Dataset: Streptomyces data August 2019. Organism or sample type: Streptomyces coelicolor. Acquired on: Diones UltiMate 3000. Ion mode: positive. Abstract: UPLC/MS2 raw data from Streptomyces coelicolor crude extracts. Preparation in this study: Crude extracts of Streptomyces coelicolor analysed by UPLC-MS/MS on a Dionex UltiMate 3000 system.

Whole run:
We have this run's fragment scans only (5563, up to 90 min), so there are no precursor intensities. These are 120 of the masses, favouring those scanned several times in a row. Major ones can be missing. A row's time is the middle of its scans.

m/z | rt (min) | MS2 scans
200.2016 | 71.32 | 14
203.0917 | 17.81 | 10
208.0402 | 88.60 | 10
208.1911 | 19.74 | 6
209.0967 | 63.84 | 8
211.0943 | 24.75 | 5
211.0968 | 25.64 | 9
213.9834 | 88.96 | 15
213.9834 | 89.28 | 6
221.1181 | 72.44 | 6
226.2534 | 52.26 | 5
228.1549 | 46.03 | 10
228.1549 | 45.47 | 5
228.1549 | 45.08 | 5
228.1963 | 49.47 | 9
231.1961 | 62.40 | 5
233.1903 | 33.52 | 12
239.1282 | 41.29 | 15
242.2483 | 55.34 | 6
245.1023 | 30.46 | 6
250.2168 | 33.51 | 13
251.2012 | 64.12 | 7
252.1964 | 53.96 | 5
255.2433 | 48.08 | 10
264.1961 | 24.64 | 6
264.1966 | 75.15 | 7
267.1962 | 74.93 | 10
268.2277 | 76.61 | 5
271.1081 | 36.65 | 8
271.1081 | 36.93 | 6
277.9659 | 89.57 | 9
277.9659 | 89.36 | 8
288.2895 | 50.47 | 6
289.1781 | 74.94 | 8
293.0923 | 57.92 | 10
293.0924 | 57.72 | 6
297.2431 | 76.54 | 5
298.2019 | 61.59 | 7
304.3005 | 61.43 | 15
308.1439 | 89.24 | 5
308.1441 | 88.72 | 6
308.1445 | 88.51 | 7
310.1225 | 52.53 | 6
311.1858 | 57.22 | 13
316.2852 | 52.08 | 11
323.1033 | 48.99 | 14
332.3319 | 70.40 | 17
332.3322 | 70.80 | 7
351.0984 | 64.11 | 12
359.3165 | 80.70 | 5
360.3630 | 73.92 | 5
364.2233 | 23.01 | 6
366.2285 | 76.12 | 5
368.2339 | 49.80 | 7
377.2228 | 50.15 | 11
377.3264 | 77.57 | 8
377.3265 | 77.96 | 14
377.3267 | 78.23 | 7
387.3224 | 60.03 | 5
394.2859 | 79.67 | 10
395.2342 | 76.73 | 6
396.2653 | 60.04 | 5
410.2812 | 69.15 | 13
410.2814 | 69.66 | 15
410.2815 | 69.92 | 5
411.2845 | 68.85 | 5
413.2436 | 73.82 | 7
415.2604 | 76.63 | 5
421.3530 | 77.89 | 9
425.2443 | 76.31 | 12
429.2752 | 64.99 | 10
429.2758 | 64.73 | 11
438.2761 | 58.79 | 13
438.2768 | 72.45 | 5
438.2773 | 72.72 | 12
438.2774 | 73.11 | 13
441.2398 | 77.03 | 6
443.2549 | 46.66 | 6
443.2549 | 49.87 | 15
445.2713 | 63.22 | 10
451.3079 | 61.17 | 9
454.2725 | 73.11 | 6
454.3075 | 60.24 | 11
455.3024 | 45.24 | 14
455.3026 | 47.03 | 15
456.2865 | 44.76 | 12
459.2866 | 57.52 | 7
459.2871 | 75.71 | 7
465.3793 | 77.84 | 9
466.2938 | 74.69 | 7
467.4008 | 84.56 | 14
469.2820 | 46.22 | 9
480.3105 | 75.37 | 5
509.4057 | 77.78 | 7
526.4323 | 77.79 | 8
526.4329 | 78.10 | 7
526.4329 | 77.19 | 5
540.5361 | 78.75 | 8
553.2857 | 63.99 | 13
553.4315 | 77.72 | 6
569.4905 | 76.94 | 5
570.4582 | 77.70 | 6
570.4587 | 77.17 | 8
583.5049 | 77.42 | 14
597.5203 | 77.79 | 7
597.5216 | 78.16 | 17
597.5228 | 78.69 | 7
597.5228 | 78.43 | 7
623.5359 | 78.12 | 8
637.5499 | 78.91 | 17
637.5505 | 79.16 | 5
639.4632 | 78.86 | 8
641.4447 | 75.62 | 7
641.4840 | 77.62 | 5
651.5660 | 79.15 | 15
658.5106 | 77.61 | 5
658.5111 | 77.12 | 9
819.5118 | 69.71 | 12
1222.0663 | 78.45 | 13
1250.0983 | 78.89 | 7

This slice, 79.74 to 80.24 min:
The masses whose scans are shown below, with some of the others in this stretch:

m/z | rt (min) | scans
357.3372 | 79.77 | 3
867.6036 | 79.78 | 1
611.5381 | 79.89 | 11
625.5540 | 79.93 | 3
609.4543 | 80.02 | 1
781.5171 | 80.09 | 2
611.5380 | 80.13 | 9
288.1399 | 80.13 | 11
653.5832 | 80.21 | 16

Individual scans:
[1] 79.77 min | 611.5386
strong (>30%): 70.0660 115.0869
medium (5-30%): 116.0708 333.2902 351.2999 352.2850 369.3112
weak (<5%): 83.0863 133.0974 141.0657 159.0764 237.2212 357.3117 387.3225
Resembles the [M+H]+ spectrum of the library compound (CCCCCCCCCCCCCCC(=O)OC(CCCCCCC)CCCCCCC(=O)NC(CCCN)C(=O)O, m/z 597.5201); the precursor differs by +CH2. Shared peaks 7, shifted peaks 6. Ion C36H71N2O5+, neutral C36H70N2O5. Reads as one more CH2 (methylated form or homolog). The scaffold is a hypothesis.
Assigned peaks:
  387.3225 C21H43N2O4+
  369.3112 C21H41N2O3+
  357.3117 C20H41N2O3+
  352.2850 C21H38NO3+
  351.2999 C21H39N2O2+
  333.2902 C21H37N2O+
  237.2212 C16H29O+
  159.0764 C6H11N2O3+
  141.0657 C6H9N2O2+
  133.0974 C5H13N2O2+
  116.0708 C5H10NO2+
  115.0869 C5H11N2O+
  70.0660 C4H8N+

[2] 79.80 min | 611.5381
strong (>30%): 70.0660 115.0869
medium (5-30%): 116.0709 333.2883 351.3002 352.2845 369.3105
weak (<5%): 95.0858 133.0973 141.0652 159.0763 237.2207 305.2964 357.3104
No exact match. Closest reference: a known compound, CCCCCCCCCCCCCCC(=O)OC(CCCCCCC)CCCCCCC(=O)NC(CCCN)C(=O)O ([M+H]+ 597.5201), shifted by +14.0157 (+CH2). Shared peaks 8, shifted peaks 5. Ion C36H71N2O5+, neutral C36H70N2O5. Suggests one more CH2 (methylated form or homolog). Treat the relationship as a lead only.
Assigned peaks:
  369.3105 C21H41N2O3+
  357.3104 C20H41N2O3+
  352.2845 C21H38NO3+
  351.3002 C21H39N2O2+
  237.2207 C16H29O+
  159.0763 C6H11N2O3+
  141.0652 C6H9N2O2+
  133.0973 C5H13N2O2+
  116.0709 C5H10NO2+
  115.0869 C5H11N2O+
  70.0660 C4H8N+

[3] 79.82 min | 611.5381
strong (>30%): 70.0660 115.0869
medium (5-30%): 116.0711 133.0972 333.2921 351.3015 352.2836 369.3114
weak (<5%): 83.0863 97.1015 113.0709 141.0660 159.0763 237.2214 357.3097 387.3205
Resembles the [M+H]+ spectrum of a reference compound (CCCCCCCCCCCCCCC(=O)OC(CCCCCCC)CCCCCCC(=O)NC(CCCN)C(=O)O, m/z 597.5201); the precursor differs by +CH2. 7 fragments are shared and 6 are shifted. Ion C36H71N2O5+, neutral C36H70N2O5. Reads as one more CH2 (methylated form or homolog). Treat the relationship as a lead only.
Assigned peaks:
  387.3205 C21H43N2O4+
  369.3114 C21H41N2O3+
  352.2836 C21H38NO3+
  351.3015 C21H39N2O2+
  333.2921 C21H37N2O+
  237.2214 C16H29O+
  159.0763 C6H11N2O3+
  141.0660 C6H9N2O2+
  133.0972 C5H13N2O2+
  116.0711 C5H10NO2+
  115.0869 C5H11N2O+
  70.0660 C4H8N+

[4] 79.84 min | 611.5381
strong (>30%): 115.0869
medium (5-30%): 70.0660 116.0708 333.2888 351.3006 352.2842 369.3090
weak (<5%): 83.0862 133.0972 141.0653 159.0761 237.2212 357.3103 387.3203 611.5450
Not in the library, but it fragments like a known compound (CCCCCCCCCCCCCCC(=O)OC(CCCCCCC)CCCCCCC(=O)NC(CCCN)C(=O)O) offset by +14.0157 = +CH2. 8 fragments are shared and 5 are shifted. Formula C36H70N2O5, [M+H]+. Likely change: one more CH2 (methylated form or homolog). The formula is firmer than the structure.
Assigned peaks:
  357.3103 C20H41N2O3+
  352.2842 C21H38NO3+
  351.3006 C21H39N2O2+
  237.2212 C16H29O+
  159.0761 C6H11N2O3+
  141.0653 C6H9N2O2+
  133.0972 C5H13N2O2+
  116.0708 C5H10NO2+
  115.0869 C5H11N2O+
  70.0660 C4H8N+

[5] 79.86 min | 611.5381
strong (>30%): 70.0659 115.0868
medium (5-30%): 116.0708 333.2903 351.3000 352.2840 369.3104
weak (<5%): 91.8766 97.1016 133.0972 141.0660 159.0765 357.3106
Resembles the [M+H]+ spectrum of a known compound (CCCCCCCCCCCCCCC(=O)OC(CCCCCCC)CCCCCCC(=O)NC(CCCN)C(=O)O, m/z 597.5201); the precursor differs by +CH2. (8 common, 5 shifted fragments) That gives C36H70N2O5 ([M+H]+). Likely change: one more CH2 (methylated form or homolog). The scaffold is a hypothesis.
Assigned peaks:
  369.3104 C21H41N2O3+
  357.3106 C20H41N2O3+
  352.2840 C21H38NO3+
  351.3000 C21H39N2O2+
  333.2903 C21H37N2O+
  159.0765 C6H11N2O3+
  141.0660 C6H9N2O2+
  133.0972 C5H13N2O2+
  116.0708 C5H10NO2+
  115.0868 C5H11N2O+
  70.0659 C4H8N+

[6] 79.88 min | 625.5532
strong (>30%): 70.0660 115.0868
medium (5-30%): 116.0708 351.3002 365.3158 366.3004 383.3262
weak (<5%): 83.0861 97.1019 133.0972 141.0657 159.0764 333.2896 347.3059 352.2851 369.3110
Likely formula C37H72N2O5 ([M+H]+, ion C37H73N2O5+). (p = 0.99). Likely class: Carboxylic acids and derivatives.
Assigned peaks:
  383.3262 C22H43N2O3+
  369.3110 C21H41N2O3+
  366.3004 C22H40NO3+
  365.3158 C22H41N2O2+
  352.2851 C21H38NO3+
  351.3002 C21H39N2O2+
  116.0708 C5H10NO2+
  115.0868 C5H11N2O+
  70.0660 C4H8N+
Chance of each structure for C37H72N2O5 [M+H]+:
  Ornithine-containing lipid, CC(C)CCCCCCCCCCCC(=O)OC(CCCCCCCCCCCC(C)C)CC(=O)NC(CCCN)C(=O)O 0.19
  CCCCCCCCCCCCCCC(CC(=O)NC(CCCN)C(=O)O)OC(=O)CCCCCCCCCCCC(C)C (in silico) 0.05
  something else 0.76

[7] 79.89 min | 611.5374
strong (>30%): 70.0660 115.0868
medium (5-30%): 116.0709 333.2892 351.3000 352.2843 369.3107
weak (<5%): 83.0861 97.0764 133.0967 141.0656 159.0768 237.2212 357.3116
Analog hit: a known compound | CCCCCCCCCCCCCCC(=O)OC(CCCCCCC)CCCCCCC(=O)NC(CCCN)C(=O)O | [M+H]+ | delta +14.0157 | +CH2. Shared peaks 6, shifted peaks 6. That gives C36H70N2O5 ([M+H]+). Most simply one more CH2 (methylated form or homolog), position undetermined. The formula is firmer than the structure.
Assigned peaks:
  369.3107 C21H41N2O3+
  357.3116 C20H41N2O3+
  352.2843 C21H38NO3+
  351.3000 C21H39N2O2+
  333.2892 C21H37N2O+
  237.2212 C16H29O+
  159.0768 C6H11N2O3+
  141.0656 C6H9N2O2+
  133.0967 C5H13N2O2+
  116.0709 C5H10NO2+
  115.0868 C5H11N2O+
  70.0660 C4H8N+

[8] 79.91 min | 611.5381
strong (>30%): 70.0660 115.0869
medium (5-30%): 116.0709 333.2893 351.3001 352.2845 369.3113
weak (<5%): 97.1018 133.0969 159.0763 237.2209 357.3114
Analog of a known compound (CCCCCCCCCCCCCCC(=O)OC(CCCCCCC)CCCCCCC(=O)NC(CCCN)C(=O)O); mass difference +14.0157, +CH2. (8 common, 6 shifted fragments) So [M+H]+ of C36H70N2O5. Likely change: one more CH2 (methylated form or homolog). Treat the relationship as a lead only.
Assigned peaks:
  369.3113 C21H41N2O3+
  357.3114 C20H41N2O3+
  352.2845 C21H38NO3+
  351.3001 C21H39N2O2+
  333.2893 C21H37N2O+
  237.2209 C16H29O+
  159.0763 C6H11N2O3+
  133.0969 C5H13N2O2+
  116.0709 C5H10NO2+
  115.0869 C5H11N2O+
  70.0660 C4H8N+

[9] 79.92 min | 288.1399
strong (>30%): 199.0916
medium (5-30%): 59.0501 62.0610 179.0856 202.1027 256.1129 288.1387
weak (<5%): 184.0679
Composition C17H19FNO2+; not identified further. (p = 0.99). Likely class: Benzene and substituted derivatives.
Assigned peaks:
  288.1387 C17H19FNO2+ precursor
  256.1129 C16H15FNO+ (CH4O lost)
  202.1027 C13H13FN+ (C4H6O2 lost)
  199.0916 C14H12F+ (C3H7NO2 lost)
  179.0856 C14H11+
  62.0610 C2H8NO+
  59.0501 C3H7O+

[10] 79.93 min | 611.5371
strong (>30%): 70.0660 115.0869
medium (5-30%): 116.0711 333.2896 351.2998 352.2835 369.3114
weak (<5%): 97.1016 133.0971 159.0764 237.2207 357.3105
Level 3: related to the [M+H]+ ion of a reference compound, CCCCCCCCCCCCCCC(=O)OC(CCCCCCC)CCCCCCC(=O)NC(CCCN)C(=O)O, with +CH2 (+14.0157 Da). 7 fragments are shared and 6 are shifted. That gives C36H70N2O5 ([M+H]+). Likely change: one more CH2 (methylated form or homolog). The scaffold is a hypothesis.
Assigned peaks:
  369.3114 C21H41N2O3+
  357.3105 C20H41N2O3+
  352.2835 C21H38NO3+
  351.2998 C21H39N2O2+
  333.2896 C21H37N2O+
  237.2207 C16H29O+
  159.0764 C6H11N2O3+
  133.0971 C5H13N2O2+
  116.0711 C5H10NO2+
  115.0869 C5H11N2O+
  70.0660 C4H8N+

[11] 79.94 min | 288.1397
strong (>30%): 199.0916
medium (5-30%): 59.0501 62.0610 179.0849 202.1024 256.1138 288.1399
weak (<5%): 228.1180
Composition C17H19FNO2+; not identified further. (p = 0.99). Likely class: Benzene and substituted derivatives.
Assigned peaks:
  288.1399 C17H19FNO2+ precursor
  256.1138 C16H15FNO+ (CH4O lost)
  202.1024 C13H13FN+ (C4H6O2 lost)
  199.0916 C14H12F+ (C3H7NO2 lost)
  179.0849 C14H11+
  62.0610 C2H8NO+
  59.0501 C3H7O+

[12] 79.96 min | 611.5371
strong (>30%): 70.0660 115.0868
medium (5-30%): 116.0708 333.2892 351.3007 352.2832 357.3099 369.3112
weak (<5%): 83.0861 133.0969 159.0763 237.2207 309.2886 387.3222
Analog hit: a known compound | CCCCCCCCCCCCCCC(=O)OC(CCCCCCC)CCCCCCC(=O)NC(CCCN)C(=O)O | [M+H]+ | delta +14.0157 | +CH2. (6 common, 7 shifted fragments) So [M+H]+ of C36H70N2O5. Most simply one more CH2 (methylated form or homolog), position undetermined. The scaffold is a hypothesis.
Assigned peaks:
  387.3222 C21H43N2O4+
  369.3112 C21H41N2O3+
  351.3007 C21H39N2O2+
  333.2892 C21H37N2O+
  237.2207 C16H29O+
  159.0763 C6H11N2O3+
  133.0969 C5H13N2O2+
  116.0708 C5H10NO2+
  115.0868 C5H11N2O+
  70.0660 C4H8N+

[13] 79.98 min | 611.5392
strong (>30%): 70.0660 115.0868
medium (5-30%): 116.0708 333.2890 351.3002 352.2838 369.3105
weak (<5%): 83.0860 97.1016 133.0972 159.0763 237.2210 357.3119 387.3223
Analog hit: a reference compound | CCCCCCCCCCCCCCC(=O)OC(CCCCCCC)CCCCCCC(=O)NC(CCCN)C(=O)O | [M+H]+ | delta +14.0157 | +CH2. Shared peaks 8, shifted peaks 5. Likely C36H70N2O5, observed as [M+H]+. Likely change: one more CH2 (methylated form or homolog). The scaffold is a hypothesis.
Assigned peaks:
  387.3223 C21H43N2O4+
  369.3105 C21H41N2O3+
  357.3119 C20H41N2O3+
  352.2838 C21H38NO3+
  351.3002 C21H39N2O2+
  333.2890 C21H37N2O+
  237.2210 C16H29O+
  159.0763 C6H11N2O3+
  133.0972 C5H13N2O2+
  116.0708 C5H10NO2+
  115.0868 C5H11N2O+
  70.0660 C4H8N+

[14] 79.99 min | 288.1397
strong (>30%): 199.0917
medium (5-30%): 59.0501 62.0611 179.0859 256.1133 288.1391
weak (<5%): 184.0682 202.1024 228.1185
Composition C17H19FNO2+; not identified further. (p = 0.99). Likely class: Benzene and substituted derivatives.
Assigned peaks:
  288.1391 C17H19FNO2+ precursor
  256.1133 C16H15FNO+ (CH4O lost)
  199.0917 C14H12F+ (C3H7NO2 lost)
  179.0859 C14H11+
  62.0611 C2H8NO+
  59.0501 C3H7O+

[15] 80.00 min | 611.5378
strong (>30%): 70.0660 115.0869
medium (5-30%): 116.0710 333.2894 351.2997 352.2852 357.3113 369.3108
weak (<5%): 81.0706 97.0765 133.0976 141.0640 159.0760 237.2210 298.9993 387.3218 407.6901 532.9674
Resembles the [M+H]+ spectrum of a known compound (CCCCCCCCCCCCCCC(=O)OC(CCCCCCC)CCCCCCC(=O)NC(CCCN)C(=O)O, m/z 597.5201); the precursor differs by +CH2. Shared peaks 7, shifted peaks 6. Formula C36H70N2O5, [M+H]+. Suggests one more CH2 (methylated form or homolog). Treat the relationship as a lead only.
Assigned peaks:
  387.3218 C21H43N2O4+
  369.3108 C21H41N2O3+
  357.3113 C20H41N2O3+
  352.2852 C21H38NO3+
  351.2997 C21H39N2O2+
  333.2894 C21H37N2O+
  237.2210 C16H29O+
  159.0760 C6H11N2O3+
  133.0976 C5H13N2O2+
  116.0710 C5H10NO2+
  115.0869 C5H11N2O+
  70.0660 C4H8N+

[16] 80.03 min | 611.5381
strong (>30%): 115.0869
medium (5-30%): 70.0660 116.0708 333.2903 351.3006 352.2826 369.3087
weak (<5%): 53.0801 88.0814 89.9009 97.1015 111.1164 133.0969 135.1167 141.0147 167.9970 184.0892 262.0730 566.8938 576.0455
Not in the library, but it fragments like a known compound (CCCCCCCCCCCCCCC(=O)OC(CCCCCCC)CCCCCCC(=O)NC(CCCN)C(=O)O) offset by +14.0157 = +CH2. (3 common, 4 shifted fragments) That gives C36H70N2O5 ([M+H]+). The formula is firmer than the structure.
Assigned peaks:
  351.3006 C21H39N2O2+
  333.2903 C21H37N2O+
  133.0969 C5H13N2O2+
  116.0708 C5H10NO2+
  115.0869 C5H11N2O+
  70.0660 C4H8N+

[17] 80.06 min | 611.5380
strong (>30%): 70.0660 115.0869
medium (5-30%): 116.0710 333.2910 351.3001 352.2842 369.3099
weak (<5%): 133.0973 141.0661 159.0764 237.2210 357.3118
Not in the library, but it fragments like a known compound (CCCCCCCCCCCCCCC(=O)OC(CCCCCCC)CCCCCCC(=O)NC(CCCN)C(=O)O) offset by +14.0157 = +CH2. 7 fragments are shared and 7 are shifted. Likely C36H70N2O5, observed as [M+H]+. Most simply one more CH2 (methylated form or homolog), position undetermined. The scaffold is a hypothesis.
Assigned peaks:
  357.3118 C20H41N2O3+
  352.2842 C21H38NO3+
  351.3001 C21H39N2O2+
  333.2910 C21H37N2O+
  237.2210 C16H29O+
  159.0764 C6H11N2O3+
  141.0661 C6H9N2O2+
  133.0973 C5H13N2O2+
  116.0710 C5H10NO2+
  115.0869 C5H11N2O+
  70.0660 C4H8N+

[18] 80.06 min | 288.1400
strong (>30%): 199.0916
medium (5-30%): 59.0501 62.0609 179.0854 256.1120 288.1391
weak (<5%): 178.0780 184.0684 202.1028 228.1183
Composition C17H19FNO2+; not identified further. (p = 0.99). Likely class: Benzene and substituted derivatives.
Assigned peaks:
  288.1391 C17H19FNO2+ precursor
  199.0916 C14H12F+ (C3H7NO2 lost)
  179.0854 C14H11+
  62.0609 C2H8NO+
  59.0501 C3H7O+

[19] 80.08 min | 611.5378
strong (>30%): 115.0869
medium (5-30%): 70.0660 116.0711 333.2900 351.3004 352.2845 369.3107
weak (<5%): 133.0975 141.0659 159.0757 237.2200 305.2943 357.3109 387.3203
Level 3: related to the [M+H]+ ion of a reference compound, CCCCCCCCCCCCCCC(=O)OC(CCCCCCC)CCCCCCC(=O)NC(CCCN)C(=O)O, with +CH2 (+14.0157 Da). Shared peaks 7, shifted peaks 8. Formula C36H70N2O5, [M+H]+. Probably one more CH2 (methylated form or homolog); the site is not known. The link is tentative.
Assigned peaks:
  369.3107 C21H41N2O3+
  357.3109 C20H41N2O3+
  352.2845 C21H38NO3+
  351.3004 C21H39N2O2+
  333.2900 C21H37N2O+
  141.0659 C6H9N2O2+
  133.0975 C5H13N2O2+
  116.0711 C5H10NO2+
  115.0869 C5H11N2O+
  70.0660 C4H8N+

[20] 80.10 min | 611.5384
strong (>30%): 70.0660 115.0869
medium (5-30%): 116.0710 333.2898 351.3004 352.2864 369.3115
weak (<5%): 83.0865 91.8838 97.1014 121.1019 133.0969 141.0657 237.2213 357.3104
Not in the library, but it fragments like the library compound (CCCCCCCCCCCCCCC(=O)OC(CCCCCCC)CCCCCCC(=O)NC(CCCN)C(=O)O) offset by +14.0157 = +CH2. (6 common, 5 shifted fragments) Ion C36H71N2O5+, neutral C36H70N2O5. Most simply one more CH2 (methylated form or homolog), position undetermined. Treat the relationship as a lead only.
Assigned peaks:
  369.3115 C21H41N2O3+
  357.3104 C20H41N2O3+
  352.2864 C21H38NO3+
  351.3004 C21H39N2O2+
  333.2898 C21H37N2O+
  237.2213 C16H29O+
  141.0657 C6H9N2O2+
  133.0969 C5H13N2O2+
  116.0710 C5H10NO2+
  115.0869 C5H11N2O+
  70.0660 C4H8N+

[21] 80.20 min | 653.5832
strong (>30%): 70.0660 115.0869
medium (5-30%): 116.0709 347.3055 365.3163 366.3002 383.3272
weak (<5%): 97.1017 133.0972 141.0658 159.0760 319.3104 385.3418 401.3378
Likely formula C39H76N2O5 ([M+H]+, ion C39H77N2O5+). (p = 0.94). Likely class: Carboxylic acids and derivatives.
Assigned peaks:
  383.3272 C22H43N2O3+
  366.3002 C22H40NO3+
  365.3163 C22H41N2O2+
  347.3055 C22H39N2O+
  133.0972 C5H13N2O2+
  116.0709 C5H10NO2+
  115.0869 C5H11N2O+
  70.0660 C4H8N+
Chance of each structure for C39H76N2O5 [M+H]+:
  CCCCCCCCCCCCCCCCC(=O)OC(CCCCCCCCCCCCCC)CC(=O)NC(CCCN)C(=O)O 0.15
  CC(C)CCCCCCCCCCCCCC(=O)OC(CCCCCCCCCCCC(C)C)CC(=O)NC(CCCN)C(=O)O (in silico) 0.06
  CCCCCCCCCCCCCCCCC(=O)OC(CCCCCCCC)CCCCCCCC(=O)NC(CCCN)C(=O)O 0.03
  something else 0.76

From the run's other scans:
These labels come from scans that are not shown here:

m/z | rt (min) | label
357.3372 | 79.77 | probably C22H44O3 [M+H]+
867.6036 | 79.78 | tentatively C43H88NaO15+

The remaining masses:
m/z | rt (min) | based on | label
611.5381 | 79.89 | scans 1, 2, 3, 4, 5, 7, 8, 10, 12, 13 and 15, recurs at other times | probably C36H70N2O5 [M+H]+ (perhaps background, or a peak's tail)
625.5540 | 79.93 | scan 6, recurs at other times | probably C37H72N2O5 [M+H]+ (perhaps background, or a peak's tail)
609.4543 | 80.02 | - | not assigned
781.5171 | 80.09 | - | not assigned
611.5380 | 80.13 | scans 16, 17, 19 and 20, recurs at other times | probably C36H70N2O5 [M+H]+ (perhaps background, or a peak's tail)
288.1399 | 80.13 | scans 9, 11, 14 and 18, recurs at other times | C17H19FNO2+ (perhaps background, or a peak's tail)
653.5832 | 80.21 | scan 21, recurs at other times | probably C39H76N2O5 [M+H]+ (perhaps background, or a peak's tail)